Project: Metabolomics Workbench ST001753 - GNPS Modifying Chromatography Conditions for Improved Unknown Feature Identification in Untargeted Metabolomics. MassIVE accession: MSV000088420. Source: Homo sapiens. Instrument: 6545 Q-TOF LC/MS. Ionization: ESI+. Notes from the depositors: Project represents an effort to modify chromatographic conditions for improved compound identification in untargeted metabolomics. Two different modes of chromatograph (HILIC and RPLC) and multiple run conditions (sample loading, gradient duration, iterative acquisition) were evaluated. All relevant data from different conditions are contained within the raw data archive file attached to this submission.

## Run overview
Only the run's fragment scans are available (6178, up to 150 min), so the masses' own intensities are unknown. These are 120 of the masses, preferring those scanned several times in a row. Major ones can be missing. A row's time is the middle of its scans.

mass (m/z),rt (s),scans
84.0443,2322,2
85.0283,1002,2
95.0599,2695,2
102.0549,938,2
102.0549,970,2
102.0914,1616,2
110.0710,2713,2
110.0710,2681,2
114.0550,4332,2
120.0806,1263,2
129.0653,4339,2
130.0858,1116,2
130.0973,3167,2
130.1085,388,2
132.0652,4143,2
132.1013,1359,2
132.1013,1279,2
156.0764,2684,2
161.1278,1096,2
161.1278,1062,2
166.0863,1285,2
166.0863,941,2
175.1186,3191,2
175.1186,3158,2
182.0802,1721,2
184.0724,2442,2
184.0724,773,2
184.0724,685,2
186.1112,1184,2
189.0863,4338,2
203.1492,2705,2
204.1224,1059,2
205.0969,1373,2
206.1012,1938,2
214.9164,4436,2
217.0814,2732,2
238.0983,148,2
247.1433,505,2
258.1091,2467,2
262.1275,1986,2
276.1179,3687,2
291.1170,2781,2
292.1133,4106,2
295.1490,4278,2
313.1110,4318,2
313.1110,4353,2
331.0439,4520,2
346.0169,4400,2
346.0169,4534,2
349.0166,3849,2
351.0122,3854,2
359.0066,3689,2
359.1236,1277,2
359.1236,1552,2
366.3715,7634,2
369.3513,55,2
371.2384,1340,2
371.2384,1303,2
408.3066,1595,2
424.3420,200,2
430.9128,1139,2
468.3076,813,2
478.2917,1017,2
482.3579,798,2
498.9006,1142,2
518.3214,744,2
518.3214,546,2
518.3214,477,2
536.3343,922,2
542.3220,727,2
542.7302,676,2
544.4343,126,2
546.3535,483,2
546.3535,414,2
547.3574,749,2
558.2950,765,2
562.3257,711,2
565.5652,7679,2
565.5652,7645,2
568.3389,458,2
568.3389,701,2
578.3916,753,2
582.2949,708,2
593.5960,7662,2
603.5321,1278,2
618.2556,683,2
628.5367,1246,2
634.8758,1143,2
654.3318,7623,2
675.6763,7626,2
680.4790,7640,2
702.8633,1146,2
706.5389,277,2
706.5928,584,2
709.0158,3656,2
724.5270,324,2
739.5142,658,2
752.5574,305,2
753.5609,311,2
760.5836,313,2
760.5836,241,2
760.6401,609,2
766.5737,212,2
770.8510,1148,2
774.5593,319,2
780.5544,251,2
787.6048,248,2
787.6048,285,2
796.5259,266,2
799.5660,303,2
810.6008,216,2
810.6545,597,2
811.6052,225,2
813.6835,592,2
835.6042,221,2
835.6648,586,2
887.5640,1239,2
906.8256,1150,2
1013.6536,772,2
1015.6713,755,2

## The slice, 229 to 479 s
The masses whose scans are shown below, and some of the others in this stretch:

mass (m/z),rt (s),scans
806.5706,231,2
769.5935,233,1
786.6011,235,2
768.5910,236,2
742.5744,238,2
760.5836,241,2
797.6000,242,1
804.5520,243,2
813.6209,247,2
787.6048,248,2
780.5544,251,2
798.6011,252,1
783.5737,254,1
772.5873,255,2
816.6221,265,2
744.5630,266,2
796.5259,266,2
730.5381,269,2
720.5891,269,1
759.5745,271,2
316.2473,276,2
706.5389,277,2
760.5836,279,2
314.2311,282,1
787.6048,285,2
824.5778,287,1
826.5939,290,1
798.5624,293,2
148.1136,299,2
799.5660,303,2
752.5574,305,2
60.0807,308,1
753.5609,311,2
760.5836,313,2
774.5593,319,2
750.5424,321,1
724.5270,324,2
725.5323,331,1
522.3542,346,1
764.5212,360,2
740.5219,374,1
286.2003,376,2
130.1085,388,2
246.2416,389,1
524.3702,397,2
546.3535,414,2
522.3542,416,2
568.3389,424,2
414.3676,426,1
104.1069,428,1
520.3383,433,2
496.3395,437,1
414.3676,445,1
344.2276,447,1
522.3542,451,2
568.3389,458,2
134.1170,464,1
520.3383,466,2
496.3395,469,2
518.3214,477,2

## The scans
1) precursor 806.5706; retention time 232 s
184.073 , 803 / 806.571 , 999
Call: Lipid PC 38:6 (C46H80NO8P, [M+H]+); chains and positions are not fixed.
Peak formulas, by exact mass: m/z 806.571 C46H81NO8P+ precursor | m/z 184.073 C5H15NO4P+

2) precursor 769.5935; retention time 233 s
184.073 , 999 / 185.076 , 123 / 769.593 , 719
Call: Likely the lipid PC O-36:4 (C44H82NO7P, [M+H]+). What was isolated is the M+1 isotope of that ion.

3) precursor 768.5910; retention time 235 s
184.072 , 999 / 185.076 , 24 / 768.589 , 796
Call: Lipid PC O-36:4 (C44H82NO7P, [M+H]+); chains and positions are not fixed.
Peak formulas, by exact mass: m/z 768.589 C44H83NO7P+ precursor | m/z 184.072 C5H15NO4P+

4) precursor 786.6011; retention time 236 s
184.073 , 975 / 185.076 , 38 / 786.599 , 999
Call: Ion formula C44H85NO8P+; adduct and structure open. Class: Glycerophospholipids.
Peak formulas, by exact mass: m/z 786.599 C44H85NO8P+ precursor | m/z 184.073 C5H15NO4P+

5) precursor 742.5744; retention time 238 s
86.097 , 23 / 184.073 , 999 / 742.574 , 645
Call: Ion C42H81NO7P+, likely [M+H]+ of C42H80NO7P; structure open. Class: Glycerophospholipids.
Peak formulas, by exact mass: m/z 742.574 C42H81NO7P+ precursor | m/z 184.073 C5H15NO4P+

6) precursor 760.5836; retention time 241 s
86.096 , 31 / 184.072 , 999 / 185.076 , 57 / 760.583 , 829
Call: phosphatidylcholine; PC 34:1; C42H82NO8P; [M+H]+.
Peak formulas, by exact mass: m/z 760.583 C42H83NO8P+ precursor | m/z 184.072 C5H15NO4P+

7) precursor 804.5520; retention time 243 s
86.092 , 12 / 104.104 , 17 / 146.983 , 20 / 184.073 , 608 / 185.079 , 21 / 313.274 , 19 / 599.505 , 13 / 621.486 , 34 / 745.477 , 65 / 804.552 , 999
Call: Appears at about the same time as scan 6, and together they fit one molecule, C42H82NO8P, as [M+H]+ there and [M+2Na-H]+ here. From this scan alone: Lipid PC 38:7 (C46H78NO8P, [M+H]+); chains and positions are not fixed.
Peak formulas, by exact mass: m/z 804.552 C46H79NO8P+ precursor | m/z 745.477 C43H70O8P+ (loss of C3H9N) | m/z 184.073 C5H15NO4P+

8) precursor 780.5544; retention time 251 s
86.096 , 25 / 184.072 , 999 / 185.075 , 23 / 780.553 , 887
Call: Level 3: PC 36:5 | C44H78NO8P | [M+H]+.
Peak formulas, by exact mass: m/z 780.553 C44H79NO8P+ precursor | m/z 184.072 C5H15NO4P+

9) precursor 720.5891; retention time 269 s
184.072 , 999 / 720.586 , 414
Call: Lipid PC O-32:0 (C40H82NO7P, [M+H]+); chains and positions are not fixed.
Peak formulas, by exact mass: m/z 720.586 C40H83NO7P+ precursor | m/z 184.072 C5H15NO4P+

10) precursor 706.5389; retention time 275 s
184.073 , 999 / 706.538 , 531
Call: Ion C38H77NO8P+, likely [M+H]+ of C38H76NO8P; structure open.
Peak formulas, by exact mass: m/z 706.538 C38H77NO8P+ precursor | m/z 184.073 C5H15NO4P+

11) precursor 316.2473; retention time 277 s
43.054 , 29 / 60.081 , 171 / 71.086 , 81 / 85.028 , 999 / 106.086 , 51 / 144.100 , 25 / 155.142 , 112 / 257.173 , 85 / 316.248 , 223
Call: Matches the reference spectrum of CAR 10:0: C17H33NO4, ion [M+H]+.
Peak formulas, by exact mass: m/z 316.248 C17H34NO4+ precursor | m/z 257.173 C14H25O4+ (loss of C3H9N) | m/z 155.142 C10H19O+ | m/z 85.028 C4H5O2+ | m/z 71.086 C5H11+ | m/z 60.081 C3H10N+

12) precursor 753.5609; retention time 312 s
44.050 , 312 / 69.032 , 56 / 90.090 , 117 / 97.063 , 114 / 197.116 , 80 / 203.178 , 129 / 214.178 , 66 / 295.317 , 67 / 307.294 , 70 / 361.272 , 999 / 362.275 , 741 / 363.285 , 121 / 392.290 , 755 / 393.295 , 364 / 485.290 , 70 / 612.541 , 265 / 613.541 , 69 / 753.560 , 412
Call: Mass differences fit C2H8NO4P to 612.541. By mass alone: 90.090 C4H12NO+, 44.050 C2H6N+.

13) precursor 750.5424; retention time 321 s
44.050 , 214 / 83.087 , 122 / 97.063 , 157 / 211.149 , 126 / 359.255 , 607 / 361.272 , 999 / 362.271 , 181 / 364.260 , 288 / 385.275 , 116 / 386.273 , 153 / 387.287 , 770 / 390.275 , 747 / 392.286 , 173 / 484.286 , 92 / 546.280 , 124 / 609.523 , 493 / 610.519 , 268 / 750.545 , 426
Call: Ion C43H77NO7P+, likely [M+H]+ of C43H76NO7P; structure open.
Peak formulas, by exact mass: m/z 750.545 C43H77NO7P+ precursor | m/z 609.523 C41H69O3+ | m/z 390.275 C20H41NO4P+ | m/z 387.287 C25H39O3+ | m/z 364.260 C18H39NO4P+ | m/z 361.272 C23H37O3+ | m/z 359.255 C23H35O3+ | m/z 44.050 C2H6N+

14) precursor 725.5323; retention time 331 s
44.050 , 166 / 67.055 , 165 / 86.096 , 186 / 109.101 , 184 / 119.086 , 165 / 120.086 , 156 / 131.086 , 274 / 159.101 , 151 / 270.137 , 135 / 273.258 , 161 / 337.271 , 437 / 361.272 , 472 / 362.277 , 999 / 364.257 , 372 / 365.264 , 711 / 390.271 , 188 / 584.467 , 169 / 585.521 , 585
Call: By mass alone: 109.101 C8H13+, 86.096 C5H12N+, 67.055 C5H7+, 44.050 C2H6N+. Possible markers: 86.096 (leucine or isoleucine immonium).

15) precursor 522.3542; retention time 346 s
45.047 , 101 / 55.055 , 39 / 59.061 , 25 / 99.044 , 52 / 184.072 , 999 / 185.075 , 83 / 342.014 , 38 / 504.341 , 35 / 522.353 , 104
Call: Ion formula C26H53NO7P+; adduct and structure open.
Peak formulas, by exact mass: m/z 522.353 C26H53NO7P+ precursor | m/z 184.072 C5H15NO4P+ | m/z 99.044 C5H7O2+

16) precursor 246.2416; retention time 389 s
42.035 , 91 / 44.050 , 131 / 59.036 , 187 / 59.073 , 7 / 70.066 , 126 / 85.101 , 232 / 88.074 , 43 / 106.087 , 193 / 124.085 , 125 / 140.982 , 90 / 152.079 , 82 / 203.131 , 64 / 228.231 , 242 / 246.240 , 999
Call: Mass differences fit H2O to 228.231. By mass alone: 85.101 C6H13+, 44.050 C2H6N+, 42.035 C2H4N+.

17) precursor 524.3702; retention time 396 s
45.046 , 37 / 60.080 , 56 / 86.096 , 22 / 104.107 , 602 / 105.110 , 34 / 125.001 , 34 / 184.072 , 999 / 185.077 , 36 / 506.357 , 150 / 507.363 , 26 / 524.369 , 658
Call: Lipid: LPC 18:0 (C26H54NO7P, [M+H]+).
Peak formulas, by exact mass: m/z 524.369 C26H55NO7P+ precursor | m/z 506.357 C26H53NO6P+ (loss of H2O) | m/z 184.072 C5H15NO4P+ | m/z 104.107 C5H14NO+ | m/z 60.080 C3H10N+

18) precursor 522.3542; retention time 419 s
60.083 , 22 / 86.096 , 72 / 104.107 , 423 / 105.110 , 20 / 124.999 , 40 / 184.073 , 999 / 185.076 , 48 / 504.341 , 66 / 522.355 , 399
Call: Lipid: LPC 18:1 (C26H52NO7P, [M+H]+).
Peak formulas, by exact mass: m/z 522.355 C26H53NO7P+ precursor | m/z 184.073 C5H15NO4P+ | m/z 124.999 C2H6O4P+ | m/z 104.107 C5H14NO+ | m/z 86.096 C5H12N+

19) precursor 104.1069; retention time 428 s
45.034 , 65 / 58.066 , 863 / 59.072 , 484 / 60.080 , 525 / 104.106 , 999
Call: Ion formula C5H14NO+; adduct and structure open. Possibly formed in the source.
Peak formulas, by exact mass: m/z 104.106 C5H14NO+ precursor | m/z 58.066 C3H8N+ (loss of C2H6O) | m/z 45.034 C2H5O+ (loss of C3H9N)

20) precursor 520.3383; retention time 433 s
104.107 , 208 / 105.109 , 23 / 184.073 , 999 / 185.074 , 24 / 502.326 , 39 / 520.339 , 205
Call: Level 3: LPC 18:2 | C26H50NO7P | [M+H]+.
Peak formulas, by exact mass: m/z 520.339 C26H51NO7P+ precursor | m/z 184.073 C5H15NO4P+ | m/z 104.107 C5H14NO+

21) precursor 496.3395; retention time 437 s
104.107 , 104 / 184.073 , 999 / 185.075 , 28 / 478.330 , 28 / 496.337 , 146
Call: Fragments are those of a lysophosphatidylcholine. Mass fits LPC 16:0, C24H50NO7P, as [M+H]+.
Peak formulas, by exact mass: m/z 496.337 C24H51NO7P+ precursor | m/z 184.073 C5H15NO4P+ | m/z 104.107 C5H14NO+

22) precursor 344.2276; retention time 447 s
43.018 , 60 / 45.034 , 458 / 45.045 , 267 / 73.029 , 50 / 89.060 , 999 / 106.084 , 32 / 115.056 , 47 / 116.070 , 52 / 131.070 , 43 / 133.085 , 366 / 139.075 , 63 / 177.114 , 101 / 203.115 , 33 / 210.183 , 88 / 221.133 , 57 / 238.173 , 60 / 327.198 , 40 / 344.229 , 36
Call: C14H30O8, seen as [M+NH4]+; assigned to heptaethylene glycol, OCCOCCOCCOCCOCCOCCOCCO.
Peak formulas, by exact mass: m/z 344.229 C14H34NO8+ precursor | m/z 177.114 C11H15NO+• | m/z 139.075 C8H11O2+ | m/z 133.085 C6H13O3+ (*CCOCCOCCO) | m/z 131.070 C6H11O3+ | m/z 89.060 C4H9O2+ (*CCOCCO) | m/z 73.029 C3H5O2+ | m/z 45.034 C2H5O+ | m/z 43.018 C2H3O+
Possible structures for C14H30O8 [M+NH4]+ (probability): heptaethylene glycol, OCCOCCOCCOCCOCCOCCOCCO, p=95% | other, p=5%

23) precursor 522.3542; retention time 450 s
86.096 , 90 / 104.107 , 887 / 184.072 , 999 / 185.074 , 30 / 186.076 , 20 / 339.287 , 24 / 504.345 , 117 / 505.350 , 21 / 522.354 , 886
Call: [M+H]+ of LPC 18:1, C26H52NO7P (rule-based lipid annotation).
Peak formulas, by exact mass: m/z 522.354 C26H53NO7P+ precursor | m/z 504.345 C26H51NO6P+ (loss of H2O) | m/z 184.072 C5H15NO4P+ | m/z 104.107 C5H14NO+ | m/z 86.096 C5H12N+

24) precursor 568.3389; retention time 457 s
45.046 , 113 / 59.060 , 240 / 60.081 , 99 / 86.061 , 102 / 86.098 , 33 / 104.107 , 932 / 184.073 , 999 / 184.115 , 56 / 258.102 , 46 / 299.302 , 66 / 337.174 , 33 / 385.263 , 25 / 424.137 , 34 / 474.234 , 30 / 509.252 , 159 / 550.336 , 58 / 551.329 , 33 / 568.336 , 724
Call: Fragments are those of a lysophosphatidylcholine. Mass fits LPC 22:6, C30H50NO7P, as [M+H]+.
Peak formulas, by exact mass: m/z 568.336 C30H51NO7P+ precursor | m/z 184.073 C5H15NO4P+ | m/z 104.107 C5H14NO+ | m/z 86.061 C4H8NO+ | m/z 60.081 C3H10N+

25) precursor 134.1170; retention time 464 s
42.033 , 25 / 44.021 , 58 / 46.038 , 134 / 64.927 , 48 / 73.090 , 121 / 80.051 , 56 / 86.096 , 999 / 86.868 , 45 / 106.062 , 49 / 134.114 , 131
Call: Ion C6H16NO2+, likely [M+H]+ of C6H15NO2; structure open.
Peak formulas, by exact mass: m/z 86.096 C5H12N+ (loss of CH4O2)

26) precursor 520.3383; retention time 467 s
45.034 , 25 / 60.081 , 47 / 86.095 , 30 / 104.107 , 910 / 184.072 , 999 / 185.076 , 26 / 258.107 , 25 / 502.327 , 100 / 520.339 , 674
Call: [M+H]+ of LPC 18:2, C26H50NO7P (rule-based lipid annotation).
Peak formulas, by exact mass: m/z 520.339 C26H51NO7P+ precursor | m/z 502.327 C26H49NO6P+ (loss of H2O) | m/z 184.072 C5H15NO4P+ | m/z 104.107 C5H14NO+ | m/z 60.081 C3H10N+

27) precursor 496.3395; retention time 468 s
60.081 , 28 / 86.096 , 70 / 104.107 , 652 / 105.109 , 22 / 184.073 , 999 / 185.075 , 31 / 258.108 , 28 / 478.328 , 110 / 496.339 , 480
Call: Fragments are those of a lysophosphatidylcholine. Mass fits LPC 16:0, C24H50NO7P, as [M+H]+.
Peak formulas, by exact mass: m/z 496.339 C24H51NO7P+ precursor | m/z 478.328 C24H49NO6P+ (loss of H2O) | m/z 184.073 C5H15NO4P+ | m/z 104.107 C5H14NO+ | m/z 86.096 C5H12N+

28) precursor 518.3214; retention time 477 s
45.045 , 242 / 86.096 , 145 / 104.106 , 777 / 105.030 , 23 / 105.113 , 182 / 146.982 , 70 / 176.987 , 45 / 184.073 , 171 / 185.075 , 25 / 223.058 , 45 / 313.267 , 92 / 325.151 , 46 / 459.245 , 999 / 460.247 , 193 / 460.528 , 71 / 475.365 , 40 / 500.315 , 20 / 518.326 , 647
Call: [M+Na]+ of C24H50NO7P. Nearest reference: LPC 16:0; the fit is partial.
Peak formulas, by exact mass: m/z 518.326 C24H50NNaO7P+ precursor | m/z 459.245 C21H41NaO7P+ (loss of C3H9N) | m/z 146.982 C2H5NaO4P+ | m/z 104.106 C5H14NO+ | m/z 86.096 C5H12N+

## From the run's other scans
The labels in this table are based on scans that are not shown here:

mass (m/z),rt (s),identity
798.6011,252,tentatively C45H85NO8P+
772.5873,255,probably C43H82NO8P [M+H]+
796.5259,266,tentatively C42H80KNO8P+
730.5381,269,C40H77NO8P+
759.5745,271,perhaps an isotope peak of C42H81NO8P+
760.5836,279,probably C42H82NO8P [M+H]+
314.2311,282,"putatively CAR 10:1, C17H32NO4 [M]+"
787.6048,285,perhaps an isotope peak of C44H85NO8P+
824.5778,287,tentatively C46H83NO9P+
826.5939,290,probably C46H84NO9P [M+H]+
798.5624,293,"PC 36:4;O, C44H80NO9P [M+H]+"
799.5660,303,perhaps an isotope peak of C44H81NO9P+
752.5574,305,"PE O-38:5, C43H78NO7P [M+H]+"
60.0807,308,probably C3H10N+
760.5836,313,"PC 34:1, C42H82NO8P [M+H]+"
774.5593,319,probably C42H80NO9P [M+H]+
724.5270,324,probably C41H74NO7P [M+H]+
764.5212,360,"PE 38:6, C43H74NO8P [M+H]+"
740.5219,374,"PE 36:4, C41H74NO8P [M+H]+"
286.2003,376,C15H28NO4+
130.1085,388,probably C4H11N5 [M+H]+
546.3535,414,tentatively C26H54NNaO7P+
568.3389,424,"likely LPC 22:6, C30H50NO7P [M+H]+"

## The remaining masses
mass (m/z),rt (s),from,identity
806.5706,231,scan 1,"PC 38:6, C46H80NO8P [M+H]+"
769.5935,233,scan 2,perhaps an isotope peak of C44H83NO7P+
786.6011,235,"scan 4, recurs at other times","C44H85NO8P+ (perhaps background, or a peak's tail)"
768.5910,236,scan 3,"PC O-36:4, C44H82NO7P [M+H]+"
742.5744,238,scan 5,probably C42H80NO7P [M+H]+
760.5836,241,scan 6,"PC 34:1, C42H82NO8P [M+H]+"
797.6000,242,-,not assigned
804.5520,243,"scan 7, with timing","PC 38:7, C46H78NO8P [M+H]+, though it may just be [M+2Na-H]+ of the molecule that gives 760.5836 (PC 34:1)"
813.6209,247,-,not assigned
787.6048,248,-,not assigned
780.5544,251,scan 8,"PC 36:5, C44H78NO8P [M+H]+"
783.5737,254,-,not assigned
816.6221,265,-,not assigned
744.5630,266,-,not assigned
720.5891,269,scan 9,"PC O-32:0, C40H82NO7P [M+H]+"
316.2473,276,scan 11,"putatively CAR 10:0, C17H33NO4 [M+H]+"
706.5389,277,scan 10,probably C38H76NO8P [M+H]+
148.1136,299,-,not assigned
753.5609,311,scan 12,not assigned
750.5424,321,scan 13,probably C43H76NO7P [M+H]+
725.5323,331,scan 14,not assigned
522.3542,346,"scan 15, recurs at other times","C26H53NO7P+ (perhaps background, or a peak's tail)"
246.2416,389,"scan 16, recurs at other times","not assigned (perhaps background, or a peak's tail)"
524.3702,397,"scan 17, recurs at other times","LPC 18:0, C26H54NO7P [M+H]+ (perhaps background, or a peak's tail)"
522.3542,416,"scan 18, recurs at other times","LPC 18:1, C26H52NO7P [M+H]+ (perhaps background, or a peak's tail)"
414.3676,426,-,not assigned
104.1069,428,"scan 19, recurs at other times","C5H14NO+ (perhaps background, or a peak's tail)"
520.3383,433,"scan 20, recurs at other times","LPC 18:2, C26H50NO7P [M+H]+ (perhaps background, or a peak's tail)"
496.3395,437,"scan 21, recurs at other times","LPC 16:0, C24H50NO7P [M+H]+ (perhaps background, or a peak's tail)"
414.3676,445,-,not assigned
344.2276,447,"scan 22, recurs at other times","heptaethylene glycol, C14H30O8 [M+NH4]+, usually a lab contaminant (perhaps background, or a peak's tail)"
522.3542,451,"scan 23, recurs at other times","LPC 18:1, C26H52NO7P [M+H]+ (perhaps background, or a peak's tail)"
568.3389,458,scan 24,"LPC 22:6, C30H50NO7P [M+H]+"
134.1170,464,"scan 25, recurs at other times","probably C6H15NO2 [M+H]+ (perhaps background, or a peak's tail)"
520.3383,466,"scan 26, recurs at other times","LPC 18:2, C26H50NO7P [M+H]+ (perhaps background, or a peak's tail)"
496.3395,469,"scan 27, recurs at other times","LPC 16:0, C24H50NO7P [M+H]+ (perhaps background, or a peak's tail)"
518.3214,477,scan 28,"tentatively LPC 16:0 or an isomer, C24H50NO7P [M+Na]+"